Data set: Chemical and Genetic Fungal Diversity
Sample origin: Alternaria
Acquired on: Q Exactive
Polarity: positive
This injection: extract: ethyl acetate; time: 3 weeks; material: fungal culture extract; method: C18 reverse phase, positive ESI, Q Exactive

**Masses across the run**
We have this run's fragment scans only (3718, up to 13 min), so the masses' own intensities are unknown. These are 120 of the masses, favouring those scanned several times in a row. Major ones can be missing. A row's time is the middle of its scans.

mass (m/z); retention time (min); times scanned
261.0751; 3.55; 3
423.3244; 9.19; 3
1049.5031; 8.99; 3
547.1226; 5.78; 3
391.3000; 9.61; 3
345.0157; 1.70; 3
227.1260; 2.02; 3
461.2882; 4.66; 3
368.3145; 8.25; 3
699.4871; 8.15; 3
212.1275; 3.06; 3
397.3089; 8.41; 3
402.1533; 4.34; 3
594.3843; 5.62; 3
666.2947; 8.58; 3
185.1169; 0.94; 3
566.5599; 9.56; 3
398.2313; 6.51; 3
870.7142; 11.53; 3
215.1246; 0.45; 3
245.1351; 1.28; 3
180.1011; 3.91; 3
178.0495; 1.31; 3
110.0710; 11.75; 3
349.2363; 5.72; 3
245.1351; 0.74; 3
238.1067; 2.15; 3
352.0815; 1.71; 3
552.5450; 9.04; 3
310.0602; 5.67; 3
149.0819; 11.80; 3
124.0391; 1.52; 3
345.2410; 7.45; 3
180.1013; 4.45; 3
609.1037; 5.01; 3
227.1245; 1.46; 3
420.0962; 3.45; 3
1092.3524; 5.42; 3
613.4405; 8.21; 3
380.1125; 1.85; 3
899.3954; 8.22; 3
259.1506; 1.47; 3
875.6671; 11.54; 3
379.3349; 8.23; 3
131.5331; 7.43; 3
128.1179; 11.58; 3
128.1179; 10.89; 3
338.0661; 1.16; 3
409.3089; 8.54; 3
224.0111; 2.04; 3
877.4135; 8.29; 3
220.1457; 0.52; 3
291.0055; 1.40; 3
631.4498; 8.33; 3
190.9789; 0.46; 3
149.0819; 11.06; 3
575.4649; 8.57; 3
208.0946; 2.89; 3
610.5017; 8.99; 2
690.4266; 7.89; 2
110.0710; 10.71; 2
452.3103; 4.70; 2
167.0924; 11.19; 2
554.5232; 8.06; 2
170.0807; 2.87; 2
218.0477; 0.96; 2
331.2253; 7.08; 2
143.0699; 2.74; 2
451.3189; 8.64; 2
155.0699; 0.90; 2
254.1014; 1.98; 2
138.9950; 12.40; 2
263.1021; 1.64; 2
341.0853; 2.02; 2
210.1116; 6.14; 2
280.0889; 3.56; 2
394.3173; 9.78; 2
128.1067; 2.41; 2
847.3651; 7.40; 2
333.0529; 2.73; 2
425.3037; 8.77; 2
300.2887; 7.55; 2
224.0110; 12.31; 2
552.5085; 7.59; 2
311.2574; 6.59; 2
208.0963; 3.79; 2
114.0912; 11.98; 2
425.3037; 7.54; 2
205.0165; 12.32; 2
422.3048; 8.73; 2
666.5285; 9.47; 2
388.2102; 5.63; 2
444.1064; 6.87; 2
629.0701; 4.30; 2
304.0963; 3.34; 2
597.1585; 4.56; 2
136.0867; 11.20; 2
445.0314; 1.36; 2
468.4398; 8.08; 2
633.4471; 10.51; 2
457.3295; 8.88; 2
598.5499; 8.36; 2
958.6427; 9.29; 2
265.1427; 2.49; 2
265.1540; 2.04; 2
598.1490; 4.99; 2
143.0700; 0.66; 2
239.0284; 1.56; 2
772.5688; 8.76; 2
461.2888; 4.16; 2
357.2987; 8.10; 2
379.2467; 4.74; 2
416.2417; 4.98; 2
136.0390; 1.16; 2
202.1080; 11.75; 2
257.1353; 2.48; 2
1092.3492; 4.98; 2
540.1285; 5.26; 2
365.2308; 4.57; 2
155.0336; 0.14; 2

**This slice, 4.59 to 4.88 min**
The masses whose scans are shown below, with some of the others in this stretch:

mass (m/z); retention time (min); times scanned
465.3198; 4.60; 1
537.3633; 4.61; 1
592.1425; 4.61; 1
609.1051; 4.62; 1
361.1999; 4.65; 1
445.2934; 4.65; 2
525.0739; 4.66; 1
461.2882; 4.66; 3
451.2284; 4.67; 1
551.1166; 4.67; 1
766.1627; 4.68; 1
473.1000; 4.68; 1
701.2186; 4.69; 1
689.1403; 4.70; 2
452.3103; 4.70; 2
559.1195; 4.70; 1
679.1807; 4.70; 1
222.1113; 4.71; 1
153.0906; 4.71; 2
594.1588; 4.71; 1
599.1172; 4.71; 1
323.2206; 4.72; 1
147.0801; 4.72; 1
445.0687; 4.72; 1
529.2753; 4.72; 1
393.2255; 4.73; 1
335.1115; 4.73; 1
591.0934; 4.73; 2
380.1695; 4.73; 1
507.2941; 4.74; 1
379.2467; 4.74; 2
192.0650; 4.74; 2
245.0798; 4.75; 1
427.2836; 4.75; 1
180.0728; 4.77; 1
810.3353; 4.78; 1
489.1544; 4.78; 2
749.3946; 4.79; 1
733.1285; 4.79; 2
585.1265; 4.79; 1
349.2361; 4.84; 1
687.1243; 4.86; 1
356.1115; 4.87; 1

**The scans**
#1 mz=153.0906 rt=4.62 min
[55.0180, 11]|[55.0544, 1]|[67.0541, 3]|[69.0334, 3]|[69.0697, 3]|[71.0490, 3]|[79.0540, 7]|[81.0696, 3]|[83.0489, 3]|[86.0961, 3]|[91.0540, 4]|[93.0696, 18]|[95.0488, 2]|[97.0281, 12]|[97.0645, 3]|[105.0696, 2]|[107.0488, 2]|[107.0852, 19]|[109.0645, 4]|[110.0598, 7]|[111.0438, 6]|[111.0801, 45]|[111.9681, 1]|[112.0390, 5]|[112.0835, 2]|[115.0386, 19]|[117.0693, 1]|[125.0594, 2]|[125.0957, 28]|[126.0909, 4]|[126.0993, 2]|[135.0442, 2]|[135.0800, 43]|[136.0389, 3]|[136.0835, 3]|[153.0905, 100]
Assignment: Composition C9H13O2+; not identified further. Confidence 1.00.
Fragment ions:
- 153.0905 precursor
- 135.0800 C9H11O+ loss of H2O
- 125.0957 C8H13O+ loss of CO
- 125.0594 C7H9O2+ loss of C2H4
- 111.0801 C7H11O+ loss of C2H2O
- 111.0438 C6H7O2+ loss of C3H6
- 109.0645 C7H9O+ loss of C2H4O
- 107.0852 C8H11+ loss of CH2O2
- 107.0488 C7H7O+ loss of C2H6O
- 105.0696 C8H9+ loss of CH4O2
- 97.0645 C6H9O+ loss of C3H4O
- 97.0281 C5H5O2+ loss of C4H8
- 95.0488 C6H7O+ loss of C3H6O
- 93.0696 C7H9+ loss of C2H4O2
- 91.0540 C7H7+ loss of C2H6O2
- 83.0489 C5H7O+ loss of C4H6O
- 81.0696 C6H9+ loss of C3H4O2
- 79.0540 C6H7+ loss of C3H6O2
- 71.0490 C4H7O+ loss of C5H6O
- 69.0697 C5H9+ loss of C4H4O2
- 69.0334 C4H5O+ loss of C5H8O
- 67.0541 C5H7+ loss of C4H6O2
- 55.0180 C3H3O+ loss of C6H10O

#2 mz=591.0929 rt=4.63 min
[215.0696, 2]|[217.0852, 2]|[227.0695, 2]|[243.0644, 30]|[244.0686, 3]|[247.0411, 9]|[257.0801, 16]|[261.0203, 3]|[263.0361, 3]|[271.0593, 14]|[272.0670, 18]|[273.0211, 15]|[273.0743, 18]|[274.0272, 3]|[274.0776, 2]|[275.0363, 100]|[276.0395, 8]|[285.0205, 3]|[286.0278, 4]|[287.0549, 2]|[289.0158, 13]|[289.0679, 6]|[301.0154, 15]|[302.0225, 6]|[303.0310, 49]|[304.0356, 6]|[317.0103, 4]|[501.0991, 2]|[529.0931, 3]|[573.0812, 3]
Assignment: Best ion formula, uncertain: C30H23O11S+. This scan alone may not settle the call. Confidence 0.67.
Fragment ions:
- 317.0103 C15H9O6S+
- 303.0310 C15H11O5S+
- 301.0154 C15H9O5S+
- 289.0679 C19H13OS+
- 289.0158 C14H9O5S+
- 275.0363 C14H11O4S+
- 273.0743 C15H13O5+
- 273.0211 C14H9O4S+
- 272.0670 C15H12O5+•
- 271.0593 C15H11O5+
- 257.0801 C15H13O4+
- 247.0411 C13H11O3S+
- 243.0644 C14H11O4+

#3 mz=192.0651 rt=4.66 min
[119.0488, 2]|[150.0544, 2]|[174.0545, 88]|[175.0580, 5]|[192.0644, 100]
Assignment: Composition C10H10NO3+; not identified further. Confidence 1.00.
Fragment ions:
- 192.0644 precursor
- 174.0545 C10H8NO2+ loss of H2O

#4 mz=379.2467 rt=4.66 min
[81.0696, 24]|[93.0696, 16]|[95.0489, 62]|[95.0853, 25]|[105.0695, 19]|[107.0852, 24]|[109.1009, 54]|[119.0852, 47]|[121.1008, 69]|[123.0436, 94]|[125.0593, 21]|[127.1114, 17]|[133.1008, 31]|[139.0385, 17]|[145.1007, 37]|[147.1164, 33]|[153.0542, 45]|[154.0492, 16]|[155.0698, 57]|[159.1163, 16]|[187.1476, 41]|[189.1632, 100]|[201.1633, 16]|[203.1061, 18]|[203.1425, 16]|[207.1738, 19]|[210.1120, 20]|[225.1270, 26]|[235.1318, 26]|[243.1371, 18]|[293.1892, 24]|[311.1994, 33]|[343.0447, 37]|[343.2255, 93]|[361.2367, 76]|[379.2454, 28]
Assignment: Composition C22H35O5+; not identified further. Confidence 1.00.
Fragment ions:
- 379.2454 precursor
- 361.2367 C22H33O4+ loss of H2O
- 343.2255 C22H31O3+ loss of 2 H2O
- 311.1994 C21H27O2+
- 293.1892 C21H25O+
- 235.1318 C14H19O3+ loss of C8H16O2
- 207.1738 C14H23O+ loss of C8H12O4
- 203.1425 C14H19O+ loss of C8H16O4
- 203.1061 C13H15O2+ loss of C9H20O3
- 201.1633 C15H21+ loss of C7H14O5
- 189.1632 C14H21+ loss of C8H14O5
- 187.1476 C14H19+ loss of C8H16O5
- 159.1163 C12H15+
- 155.0698 C8H11O3+
- 153.0542 C8H9O3+
- 147.1164 C11H15+
- 145.1007 C11H13+
- 139.0385 C7H7O3+
- 133.1008 C10H13+
- 127.1114 C8H15O+
- 125.0593 C7H9O2+
- 123.0436 C7H7O2+
- 121.1008 C9H13+
- 119.0852 C9H11+
- 109.1009 C8H13+
- 107.0852 C8H11+
- 105.0695 C8H9+
- 95.0853 C7H11+
- 95.0489 C6H7O+
- 93.0696 C7H9+
- 81.0696 C6H9+

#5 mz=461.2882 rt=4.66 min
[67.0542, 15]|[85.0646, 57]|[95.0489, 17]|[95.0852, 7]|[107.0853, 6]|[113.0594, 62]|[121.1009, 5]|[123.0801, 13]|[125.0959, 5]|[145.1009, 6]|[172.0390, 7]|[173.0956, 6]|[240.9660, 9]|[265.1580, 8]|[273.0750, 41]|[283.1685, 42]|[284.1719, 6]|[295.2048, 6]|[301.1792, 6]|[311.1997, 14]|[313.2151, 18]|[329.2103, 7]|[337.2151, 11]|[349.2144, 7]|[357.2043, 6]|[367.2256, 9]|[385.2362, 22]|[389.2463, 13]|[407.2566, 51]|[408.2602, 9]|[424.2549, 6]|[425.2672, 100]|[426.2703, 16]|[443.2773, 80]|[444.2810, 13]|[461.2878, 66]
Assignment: Composition C27H41O6+; not identified further. Confidence 1.00.
Fragment ions:
- 461.2878 precursor
- 443.2773 C27H39O5+ loss of H2O
- 425.2672 C27H37O4+ loss of 2 H2O
- 407.2566 C27H35O3+ loss of 3 H2O
- 389.2463 C27H33O2+
- 385.2362 C24H33O4+ loss of C3H8O2
- 367.2256 C24H31O3+
- 357.2043 C22H29O4+ loss of C5H12O2
- 349.2144 C24H29O2+
- 329.2103 C21H29O3+ loss of C6H12O3
- 313.2151 C21H29O2+ loss of C6H12O4
- 311.1997 C21H27O2+ loss of C6H14O4
- 301.1792 C19H25O3+ loss of C8H16O3
- 295.2048 C21H27O+ loss of C6H14O5
- 283.1685 C19H23O2+ loss of C8H18O4
- 173.0956 C12H13O+
- 145.1009 C11H13+
- 125.0959 C8H13O+
- 123.0801 C8H11O+
- 121.1009 C9H13+
- 113.0594 C6H9O2+
- 107.0853 C8H11+
- 95.0852 C7H11+
- 95.0489 C6H7O+
- 85.0646 C5H9O+
- 67.0542 C5H7+

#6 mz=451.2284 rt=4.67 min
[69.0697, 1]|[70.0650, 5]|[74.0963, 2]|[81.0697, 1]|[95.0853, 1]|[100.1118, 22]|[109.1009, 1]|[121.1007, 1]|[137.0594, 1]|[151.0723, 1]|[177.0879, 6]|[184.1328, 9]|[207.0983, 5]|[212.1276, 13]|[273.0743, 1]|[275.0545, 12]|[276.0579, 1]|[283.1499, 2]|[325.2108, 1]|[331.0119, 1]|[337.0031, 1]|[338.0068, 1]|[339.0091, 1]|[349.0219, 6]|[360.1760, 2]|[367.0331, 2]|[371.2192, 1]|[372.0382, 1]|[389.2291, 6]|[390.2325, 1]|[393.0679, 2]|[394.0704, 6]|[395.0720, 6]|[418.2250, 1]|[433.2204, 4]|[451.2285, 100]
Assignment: Small ions: 100.1118 C6H14N+, 74.0963 C4H12N+, 70.0650 C4H8N+. No confident formula. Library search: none.

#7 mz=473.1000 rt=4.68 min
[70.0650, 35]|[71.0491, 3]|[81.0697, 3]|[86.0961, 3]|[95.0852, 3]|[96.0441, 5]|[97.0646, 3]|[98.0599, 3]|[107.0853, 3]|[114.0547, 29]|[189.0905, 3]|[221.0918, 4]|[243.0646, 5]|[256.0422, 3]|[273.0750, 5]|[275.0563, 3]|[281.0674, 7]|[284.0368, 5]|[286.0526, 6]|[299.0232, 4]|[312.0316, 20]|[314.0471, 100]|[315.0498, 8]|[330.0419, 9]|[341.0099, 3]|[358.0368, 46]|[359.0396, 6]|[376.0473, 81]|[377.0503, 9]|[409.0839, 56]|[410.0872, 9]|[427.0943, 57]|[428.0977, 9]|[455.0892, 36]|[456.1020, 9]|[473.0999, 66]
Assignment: Likely formula C22H20N2O8S ([M+H]+, ion C22H21N2O8S+). Confidence 0.81.
Fragment ions:
- 473.0999 precursor
- 455.0892 C22H19N2O7S+ loss of H2O
- 427.0943 C21H19N2O6S+ loss of CH2O2
- 409.0839 C21H17N2O5S+ loss of CH2O2 + H2O
- 376.0473 C17H14NO7S+ loss of C5H7NO
- 358.0368 C17H12NO6S+ loss of C5H9NO2
- 330.0419 C16H12NO5S+ loss of C6H9NO3
- 314.0471 C16H12NO4S+ loss of C6H9NO4
- 312.0316 C16H10NO4S+ loss of C6H11NO4
- 286.0526 C15H12NO3S+ loss of C7H9NO5
- 284.0368 C15H10NO3S+ loss of C7H11NO5
- 114.0547 C5H8NO2+
- 96.0441 C5H6NO+
- 70.0650 C4H8N+

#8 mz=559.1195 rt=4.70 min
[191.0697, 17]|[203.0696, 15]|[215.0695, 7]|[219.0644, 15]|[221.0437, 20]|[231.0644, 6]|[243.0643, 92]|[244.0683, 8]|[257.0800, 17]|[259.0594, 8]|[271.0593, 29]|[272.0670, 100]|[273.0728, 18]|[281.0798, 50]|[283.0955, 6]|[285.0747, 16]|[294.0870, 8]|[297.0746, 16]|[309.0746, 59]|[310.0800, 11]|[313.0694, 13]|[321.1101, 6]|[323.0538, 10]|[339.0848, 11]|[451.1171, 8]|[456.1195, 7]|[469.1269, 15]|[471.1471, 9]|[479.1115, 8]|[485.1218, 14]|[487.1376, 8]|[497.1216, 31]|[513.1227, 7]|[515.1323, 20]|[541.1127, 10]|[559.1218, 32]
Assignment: Likely formula C30H22O11 ([M+H]+, ion C30H23O11+). Confidence 0.81.
Fragment ions:
- 559.1218 precursor
- 541.1127 C30H21O10+ loss of H2O
- 515.1323 C29H23O9+ loss of CO2
- 497.1216 C29H21O8+ loss of CH2O3
- 487.1376 C28H23O8+ loss of C2O3
- 485.1218 C28H21O8+ loss of C2H2O3
- 479.1115 C29H19O7+ loss of CH4O4
- 469.1269 C28H21O7+ loss of C2H2O4
- 451.1171 C28H19O6+ loss of C2H4O5
- 339.0848 C19H15O6+
- 323.0538 C18H11O6+
- 313.0694 C17H13O6+
- 309.0746 C18H13O5+
- 297.0746 C17H13O5+
- 285.0747 C16H13O5+
- 283.0955 C17H15O4+
- 281.0798 C17H13O4+
- 272.0670 C15H12O5+•
- 271.0593 C15H11O5+
- 259.0594 C14H11O5+
- 257.0800 C15H13O4+
- 243.0643 C14H11O4+
- 231.0644 C13H11O4+
- 221.0437 C11H9O5+
- 219.0644 C12H11O4+
- 215.0695 C13H11O3+
- 203.0696 C12H11O3+
- 191.0697 C11H11O3+

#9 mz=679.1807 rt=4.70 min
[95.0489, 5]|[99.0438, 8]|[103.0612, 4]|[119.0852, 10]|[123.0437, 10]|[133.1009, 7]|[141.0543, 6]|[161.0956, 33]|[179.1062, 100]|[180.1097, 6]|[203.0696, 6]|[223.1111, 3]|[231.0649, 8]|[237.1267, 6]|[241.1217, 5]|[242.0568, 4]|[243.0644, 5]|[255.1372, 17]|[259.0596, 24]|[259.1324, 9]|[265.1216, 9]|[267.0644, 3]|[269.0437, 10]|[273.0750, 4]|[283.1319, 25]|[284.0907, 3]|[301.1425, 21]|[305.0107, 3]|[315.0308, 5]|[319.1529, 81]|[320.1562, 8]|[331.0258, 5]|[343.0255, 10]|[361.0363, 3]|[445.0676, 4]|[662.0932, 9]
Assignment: Small ions: 141.0543 C7H9O3+, 133.1009 C10H13+, 123.0437 C7H7O2+, 119.0852 C9H11+, 99.0438 C5H7O2+. Ranked ion formulas (unconfirmed): C26H35N2O19+, score 0.47; C29H36NaO17+, score 0.09. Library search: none.

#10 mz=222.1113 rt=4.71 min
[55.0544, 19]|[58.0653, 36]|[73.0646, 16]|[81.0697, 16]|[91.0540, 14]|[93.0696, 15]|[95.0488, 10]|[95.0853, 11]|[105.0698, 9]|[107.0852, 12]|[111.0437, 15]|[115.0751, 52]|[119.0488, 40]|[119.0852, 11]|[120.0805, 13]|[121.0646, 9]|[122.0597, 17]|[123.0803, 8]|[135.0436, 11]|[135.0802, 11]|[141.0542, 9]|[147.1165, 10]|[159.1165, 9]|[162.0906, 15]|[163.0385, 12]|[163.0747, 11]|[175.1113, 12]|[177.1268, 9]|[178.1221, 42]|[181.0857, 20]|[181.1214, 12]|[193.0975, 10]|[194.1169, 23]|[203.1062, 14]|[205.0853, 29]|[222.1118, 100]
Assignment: Composition C12H16NO3+; not identified further. Confidence 0.97.
Fragment ions:
- 222.1118 precursor
- 205.0853 C12H13O3+ loss of NH3
- 194.1169 C11H16NO2+ loss of CO
- 181.0857 C10H13O3+ loss of C2H3N
- 178.1221 C11H16NO+ loss of CO2
- 163.0747 C10H11O2+ loss of C2H5NO
- 163.0385 C9H7O3+ loss of C3H9N
- 162.0906 C10H12NO+ loss of C2H4O2
- 147.1165 C11H15+ loss of CHNO3
- 141.0542 C7H9O3+ loss of C5H7N
- 135.0802 C9H11O+ loss of C3H5NO2
- 135.0436 C8H7O2+ loss of C4H9NO
- 123.0803 C8H11O+ loss of C4H5NO2
- 122.0597 C7H8NO+ loss of C5H8O2
- 121.0646 C8H9O+ loss of C4H7NO2
- 120.0805 C8H10N+ loss of C4H6O3
- 119.0852 C9H11+ loss of C3H5NO3
- 119.0488 C8H7O+ loss of C4H9NO2
- 115.0751 C6H11O2+ loss of C6H5NO
- 111.0437 C6H7O2+ loss of C6H9NO
- 107.0852 C8H11+ loss of C4H5NO3
- 105.0698 C8H9+ loss of C4H7NO3
- 95.0853 C7H11+ loss of C5H5NO3
- 95.0488 C6H7O+ loss of C6H9NO2
- 93.0696 C7H9+ loss of C5H7NO3
- 91.0540 C7H7+ loss of C5H9NO3
- 81.0697 C6H9+ loss of C6H7NO3
- 73.0646 C4H9O+ loss of C8H7NO2
- 58.0653 C3H8N+ loss of C9H8O3
- 55.0544 C4H7+ loss of C8H9NO3

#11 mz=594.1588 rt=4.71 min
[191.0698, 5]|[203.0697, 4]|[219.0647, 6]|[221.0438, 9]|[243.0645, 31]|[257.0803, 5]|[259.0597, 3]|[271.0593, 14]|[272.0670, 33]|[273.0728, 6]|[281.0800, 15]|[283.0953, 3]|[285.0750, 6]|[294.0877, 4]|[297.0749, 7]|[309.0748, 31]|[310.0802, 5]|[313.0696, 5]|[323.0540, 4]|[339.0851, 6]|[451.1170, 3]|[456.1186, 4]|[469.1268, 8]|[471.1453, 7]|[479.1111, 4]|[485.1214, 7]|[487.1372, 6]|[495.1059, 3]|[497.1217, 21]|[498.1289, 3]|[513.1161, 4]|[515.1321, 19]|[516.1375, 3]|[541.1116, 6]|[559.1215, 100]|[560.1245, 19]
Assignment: Likely formula C30H24O12 ([M+NH4]+, ion C30H28NO12+). Confidence 0.97.
Fragment ions:
- 559.1215 C30H23O11+ loss of H2O + NH3
- 541.1116 C30H21O10+ loss of 2 H2O + NH3
- 515.1321 C29H23O9+ loss of CH5NO3
- 513.1161 C29H21O9+
- 497.1217 C29H21O8+
- 487.1372 C28H23O8+ loss of C2H5NO4
- 485.1214 C28H21O8+ loss of C2H7NO4
- 469.1268 C28H21O7+ loss of C2H7NO5
- 339.0851 C19H15O6+
- 323.0540 C18H11O6+
- 313.0696 C17H13O6+
- 309.0748 C18H13O5+
- 297.0749 C17H13O5+
- 285.0750 C16H13O5+
- 281.0800 C17H13O4+
- 272.0670 C15H12O5+•
- 271.0593 C15H11O5+
- 257.0803 C15H13O4+
- 243.0645 C14H11O4+
- 221.0438 C11H9O5+
- 219.0647 C12H11O4+
- 203.0697 C12H11O3+
- 191.0698 C11H11O3+
Possible structures for C30H24O12 [M+NH4]+ (probability):
- COc1cc(O)c2c(c1)C1=C(c3c(O)c(O)cc(C)c3-c3cc(OC)cc(O)c3C(=O)O)C(=O)C(O)=CC1(C)OC2=O, p=0.20
- COc1cc(O)c2c(c1)C1=CC(=O)C3(O)Oc4c(O)cc(C)c(-c5cc(OC)cc(O)c5C(=O)O)c4C3C1(C)OC2=O (in silico), p=0.03
- other, p=0.77

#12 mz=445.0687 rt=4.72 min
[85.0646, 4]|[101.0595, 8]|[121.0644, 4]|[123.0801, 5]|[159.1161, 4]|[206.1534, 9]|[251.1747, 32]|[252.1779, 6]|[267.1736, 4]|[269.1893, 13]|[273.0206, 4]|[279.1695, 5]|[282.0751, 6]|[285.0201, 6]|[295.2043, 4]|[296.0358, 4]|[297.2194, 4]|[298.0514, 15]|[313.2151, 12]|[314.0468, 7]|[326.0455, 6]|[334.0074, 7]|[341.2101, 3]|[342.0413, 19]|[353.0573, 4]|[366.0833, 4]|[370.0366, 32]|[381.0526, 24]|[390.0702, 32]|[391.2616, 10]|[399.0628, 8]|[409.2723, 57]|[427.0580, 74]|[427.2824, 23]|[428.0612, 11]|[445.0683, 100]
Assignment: Best ion formula, uncertain: C20H17N2O8S+.

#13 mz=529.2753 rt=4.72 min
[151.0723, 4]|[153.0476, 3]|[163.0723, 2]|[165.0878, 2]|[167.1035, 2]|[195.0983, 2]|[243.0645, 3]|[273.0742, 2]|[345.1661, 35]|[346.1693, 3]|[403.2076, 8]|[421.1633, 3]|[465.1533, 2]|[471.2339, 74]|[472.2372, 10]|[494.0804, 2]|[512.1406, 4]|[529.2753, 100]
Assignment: Likely formula C28H42O8 ([M+Na]+, ion C28H42NaO8+). Confidence 0.76.
Fragment ions:
- 529.2753 precursor
- 471.2339 C25H36NaO7+ loss of C3H6O
- 403.2076 C21H32NaO6+ loss of C7H10O2
- 345.1661 C18H26NaO5+ loss of C10H16O3
- 243.0645 C14H11O4+
- 151.0723 C7H12NaO2+

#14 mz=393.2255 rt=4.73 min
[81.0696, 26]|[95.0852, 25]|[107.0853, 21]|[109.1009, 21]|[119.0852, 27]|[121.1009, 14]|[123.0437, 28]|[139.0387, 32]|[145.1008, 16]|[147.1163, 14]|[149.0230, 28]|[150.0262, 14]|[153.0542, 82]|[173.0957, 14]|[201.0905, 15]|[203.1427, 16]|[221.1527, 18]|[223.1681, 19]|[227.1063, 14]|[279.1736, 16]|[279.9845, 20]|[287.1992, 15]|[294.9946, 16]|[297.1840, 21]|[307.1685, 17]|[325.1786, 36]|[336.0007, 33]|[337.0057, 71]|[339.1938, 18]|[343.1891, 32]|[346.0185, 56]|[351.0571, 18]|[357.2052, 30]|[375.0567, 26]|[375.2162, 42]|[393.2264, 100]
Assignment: Likely formula C22H32O6 ([M+H]+, ion C22H33O6+). Confidence 0.86.
Fragment ions:
- 393.2264 precursor
- 375.2162 C22H31O5+ loss of H2O
- 357.2052 C22H29O4+ loss of 2 H2O
- 343.1891 C21H27O4+
- 339.1938 C22H27O3+ loss of 3 H2O
- 325.1786 C21H25O3+
- 307.1685 C21H23O2+
- 297.1840 C20H25O2+
- 287.1992 C19H27O2+ loss of C3H6O4
- 279.1736 C20H23O+
- 223.1681 C14H23O2+ loss of C8H10O4
- 221.1527 C14H21O2+ loss of C8H12O4
- 203.1427 C14H19O+ loss of C8H14O5
- 201.0905 C13H13O2+ loss of C9H20O4
- 173.0957 C12H13O+
- 153.0542 C8H9O3+
- 149.0230 C8H5O3+
- 147.1163 C11H15+
- 145.1008 C11H13+
- 139.0387 C7H7O3+
- 123.0437 C7H7O2+
- 121.1009 C9H13+
- 119.0852 C9H11+
- 109.1009 C8H13+
- 107.0853 C8H11+
- 95.0852 C7H11+
- 81.0696 C6H9+
Possible structures for C22H32O6 [M+H]+ (probability):
- Epoxyphomalin C, C=C1C(O)C(O)C2(CC3C(C)=CCC4C(C)(C(=O)O)CCCC34C)OC2C1O, p=0.15
- other, p=0.85

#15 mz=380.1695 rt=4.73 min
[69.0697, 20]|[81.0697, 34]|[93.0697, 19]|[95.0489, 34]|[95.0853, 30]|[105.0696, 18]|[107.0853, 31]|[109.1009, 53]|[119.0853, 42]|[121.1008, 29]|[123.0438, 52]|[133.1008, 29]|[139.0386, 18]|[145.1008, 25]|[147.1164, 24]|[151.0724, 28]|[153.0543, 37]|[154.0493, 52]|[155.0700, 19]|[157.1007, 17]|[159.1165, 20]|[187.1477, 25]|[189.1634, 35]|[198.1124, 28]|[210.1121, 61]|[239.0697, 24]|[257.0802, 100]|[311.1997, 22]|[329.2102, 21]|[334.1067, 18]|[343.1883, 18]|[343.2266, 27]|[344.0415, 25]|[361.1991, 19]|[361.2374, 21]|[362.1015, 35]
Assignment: Best ion formula, uncertain: C19H26NO7+. Confidence 0.63.
Fragment ions:
- 210.1121 C11H16NO3+ loss of C8H10O4
- 198.1124 C10H16NO3+ loss of C9H10O4
- 189.1634 C14H21+ loss of C5H5NO7
- 187.1477 C14H19+ loss of C5H7NO7
- 159.1165 C12H15+
- 157.1007 C12H13+
- 155.0700 C8H11O3+
- 154.0493 C7H8NO3+
- 153.0543 C8H9O3+
- 147.1164 C11H15+
- 145.1008 C11H13+
- 139.0386 C7H7O3+
- 133.1008 C10H13+
- 123.0438 C7H7O2+
- 121.1008 C9H13+
- 119.0853 C9H11+
- 109.1009 C8H13+
- 107.0853 C8H11+
- 105.0696 C8H9+
- 95.0853 C7H11+
- 95.0489 C6H7O+
- 93.0697 C7H9+
- 81.0697 C6H9+
- 69.0697 C5H9+

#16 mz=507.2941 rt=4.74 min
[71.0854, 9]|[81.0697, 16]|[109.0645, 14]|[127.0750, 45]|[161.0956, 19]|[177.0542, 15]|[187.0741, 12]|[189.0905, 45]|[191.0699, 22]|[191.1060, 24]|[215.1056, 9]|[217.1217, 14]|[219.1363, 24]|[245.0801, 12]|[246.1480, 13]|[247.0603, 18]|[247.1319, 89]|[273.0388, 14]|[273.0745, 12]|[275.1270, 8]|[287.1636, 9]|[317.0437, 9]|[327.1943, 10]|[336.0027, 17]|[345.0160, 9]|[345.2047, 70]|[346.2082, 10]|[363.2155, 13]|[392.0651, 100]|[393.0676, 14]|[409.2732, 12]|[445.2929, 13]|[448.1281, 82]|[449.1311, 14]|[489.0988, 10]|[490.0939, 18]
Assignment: Comes out with scan 13, and together they fit one molecule, C28H42O8, as [M+Na]+ there and [M+H]+ here. The ion is then C28H43O8+.
Fragment ions:
- 445.2929 C27H41O5+ loss of CH2O3
- 409.2732 C27H37O3+
- 363.2155 C21H31O5+ loss of C7H12O3
- 345.2047 C21H29O4+ loss of C7H14O4
- 327.1943 C21H27O3+ loss of C7H16O5
- 287.1636 C18H23O3+
- 275.1270 C16H19O4+
- 273.0745 C15H13O5+
- 273.0388 C14H9O6+
- 247.1319 C15H19O3+
- 247.0603 C13H11O5+
- 245.0801 C14H13O4+
- 217.1217 C14H17O2+
- 215.1056 C14H15O2+
- 191.1060 C12H15O2+
- 191.0699 C11H11O3+
- 189.0905 C12H13O2+
- 187.0741 C12H11O2+
- 177.0542 C10H9O3+
- 161.0956 C11H13O+
- 127.0750 C7H11O2+
- 109.0645 C7H9O+
- 81.0697 C6H9+
- 71.0854 C5H11+

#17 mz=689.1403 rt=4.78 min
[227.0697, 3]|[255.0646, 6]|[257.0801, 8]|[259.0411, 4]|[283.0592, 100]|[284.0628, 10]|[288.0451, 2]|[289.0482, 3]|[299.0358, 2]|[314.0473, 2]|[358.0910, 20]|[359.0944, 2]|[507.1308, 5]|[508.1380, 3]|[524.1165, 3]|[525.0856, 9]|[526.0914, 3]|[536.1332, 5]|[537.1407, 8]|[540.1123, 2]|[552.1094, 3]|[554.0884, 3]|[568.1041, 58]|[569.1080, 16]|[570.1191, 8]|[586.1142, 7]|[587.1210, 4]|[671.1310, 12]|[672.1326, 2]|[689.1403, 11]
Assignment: Best ion formula, uncertain: C34H29N2O12S+. Confidence 0.56.
Fragment ions:
- 689.1403 precursor
- 671.1310 C34H27N2O11S+ loss of H2O
- 586.1142 C31H24NO9S+ loss of C3H5NO3
- 570.1191 C31H24NO8S+ loss of C3H5NO4
- 568.1041 C31H22NO8S+ loss of C3H7NO4
- 536.1332 C31H22NO8+ loss of C3H7NO4S
- 358.0910 C18H16NO7+
- 259.0411 C14H11O3S+

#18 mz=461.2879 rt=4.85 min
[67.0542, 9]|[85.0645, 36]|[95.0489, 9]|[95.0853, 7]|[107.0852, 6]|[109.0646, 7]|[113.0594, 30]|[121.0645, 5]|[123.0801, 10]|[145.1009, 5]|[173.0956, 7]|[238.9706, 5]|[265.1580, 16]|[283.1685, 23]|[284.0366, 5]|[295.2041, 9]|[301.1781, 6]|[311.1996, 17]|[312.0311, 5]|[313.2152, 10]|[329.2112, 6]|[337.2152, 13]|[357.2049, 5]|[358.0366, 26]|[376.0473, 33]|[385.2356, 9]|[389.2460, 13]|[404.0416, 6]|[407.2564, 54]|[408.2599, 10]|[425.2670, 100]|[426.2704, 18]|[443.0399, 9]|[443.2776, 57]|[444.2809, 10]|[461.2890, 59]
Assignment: Likely formula C27H40O6 ([M+H]+, ion C27H41O6+). Confidence 0.75.
Fragment ions:
- 461.2890 precursor
- 443.2776 C27H39O5+ loss of H2O
- 425.2670 C27H37O4+ loss of 2 H2O
- 407.2564 C27H35O3+ loss of 3 H2O
- 389.2460 C27H33O2+
- 385.2356 C24H33O4+ loss of C3H8O2
- 357.2049 C22H29O4+ loss of C5H12O2
- 329.2112 C21H29O3+ loss of C6H12O3
- 313.2152 C21H29O2+ loss of C6H12O4
- 311.1996 C21H27O2+ loss of C6H14O4
- 301.1781 C19H25O3+ loss of C8H16O3
- 295.2041 C21H27O+ loss of C6H14O5
- 283.1685 C19H23O2+ loss of C8H18O4
- 173.0956 C12H13O+
- 145.1009 C11H13+
- 123.0801 C8H11O+
- 121.0645 C8H9O+
- 113.0594 C6H9O2+
- 109.0646 C7H9O+
- 107.0852 C8H11+
- 95.0853 C7H11+
- 95.0489 C6H7O+
- 85.0645 C5H9O+
- 67.0542 C5H7+

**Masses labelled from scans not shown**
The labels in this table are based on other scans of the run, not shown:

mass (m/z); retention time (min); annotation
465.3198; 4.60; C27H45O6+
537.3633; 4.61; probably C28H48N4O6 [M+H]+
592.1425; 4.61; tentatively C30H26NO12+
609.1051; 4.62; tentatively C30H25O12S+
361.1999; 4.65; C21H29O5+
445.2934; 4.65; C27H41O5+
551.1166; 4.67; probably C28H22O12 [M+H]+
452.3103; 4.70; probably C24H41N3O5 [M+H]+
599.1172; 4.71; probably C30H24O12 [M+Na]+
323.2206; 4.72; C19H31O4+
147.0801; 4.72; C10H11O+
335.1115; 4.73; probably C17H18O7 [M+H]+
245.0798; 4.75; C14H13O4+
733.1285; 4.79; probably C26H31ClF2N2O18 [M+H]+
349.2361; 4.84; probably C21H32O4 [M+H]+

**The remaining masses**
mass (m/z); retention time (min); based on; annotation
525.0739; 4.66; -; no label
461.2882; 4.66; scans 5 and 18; probably C27H40O6 [M+H]+
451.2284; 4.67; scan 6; no label
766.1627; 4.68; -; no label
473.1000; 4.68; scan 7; probably C22H20N2O8S [M+H]+
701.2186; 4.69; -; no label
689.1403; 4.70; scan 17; tentatively C34H29N2O12S+
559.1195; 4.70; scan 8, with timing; probably [M+H-H2O]+ of the molecule that gives 594.1588 (C30H24O12)
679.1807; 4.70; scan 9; no label
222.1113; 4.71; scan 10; C12H16NO3+
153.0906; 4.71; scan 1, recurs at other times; C9H13O2+ (perhaps background, or a peak's tail)
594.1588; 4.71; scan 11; probably C30H24O12 [M+NH4]+
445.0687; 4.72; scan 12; tentatively C20H17N2O8S+
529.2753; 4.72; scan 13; probably C28H42O8 [M+Na]+
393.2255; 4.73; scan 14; probably C22H32O6 [M+H]+
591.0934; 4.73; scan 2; tentatively C30H23O11S+
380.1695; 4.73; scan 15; tentatively C19H26NO7+
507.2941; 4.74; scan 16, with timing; probably [M+H]+ of the molecule that gives 529.2753 (C28H42O8)
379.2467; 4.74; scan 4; C22H35O5+
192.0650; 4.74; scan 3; C10H10NO3+
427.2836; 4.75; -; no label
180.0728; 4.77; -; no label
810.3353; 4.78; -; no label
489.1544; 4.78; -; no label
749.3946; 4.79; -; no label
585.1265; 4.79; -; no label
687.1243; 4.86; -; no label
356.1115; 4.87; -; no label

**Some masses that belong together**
- At 4.71 min, 2 masses probably come from one molecule, C30H24O12: 594.1588 [M+NH4]+ and 559.1195 [M+H-H2O]+.
- At 4.72 min, 2 masses probably come from one molecule, C28H42O8: 529.2753 [M+Na]+ and 507.2941 [M+H]+.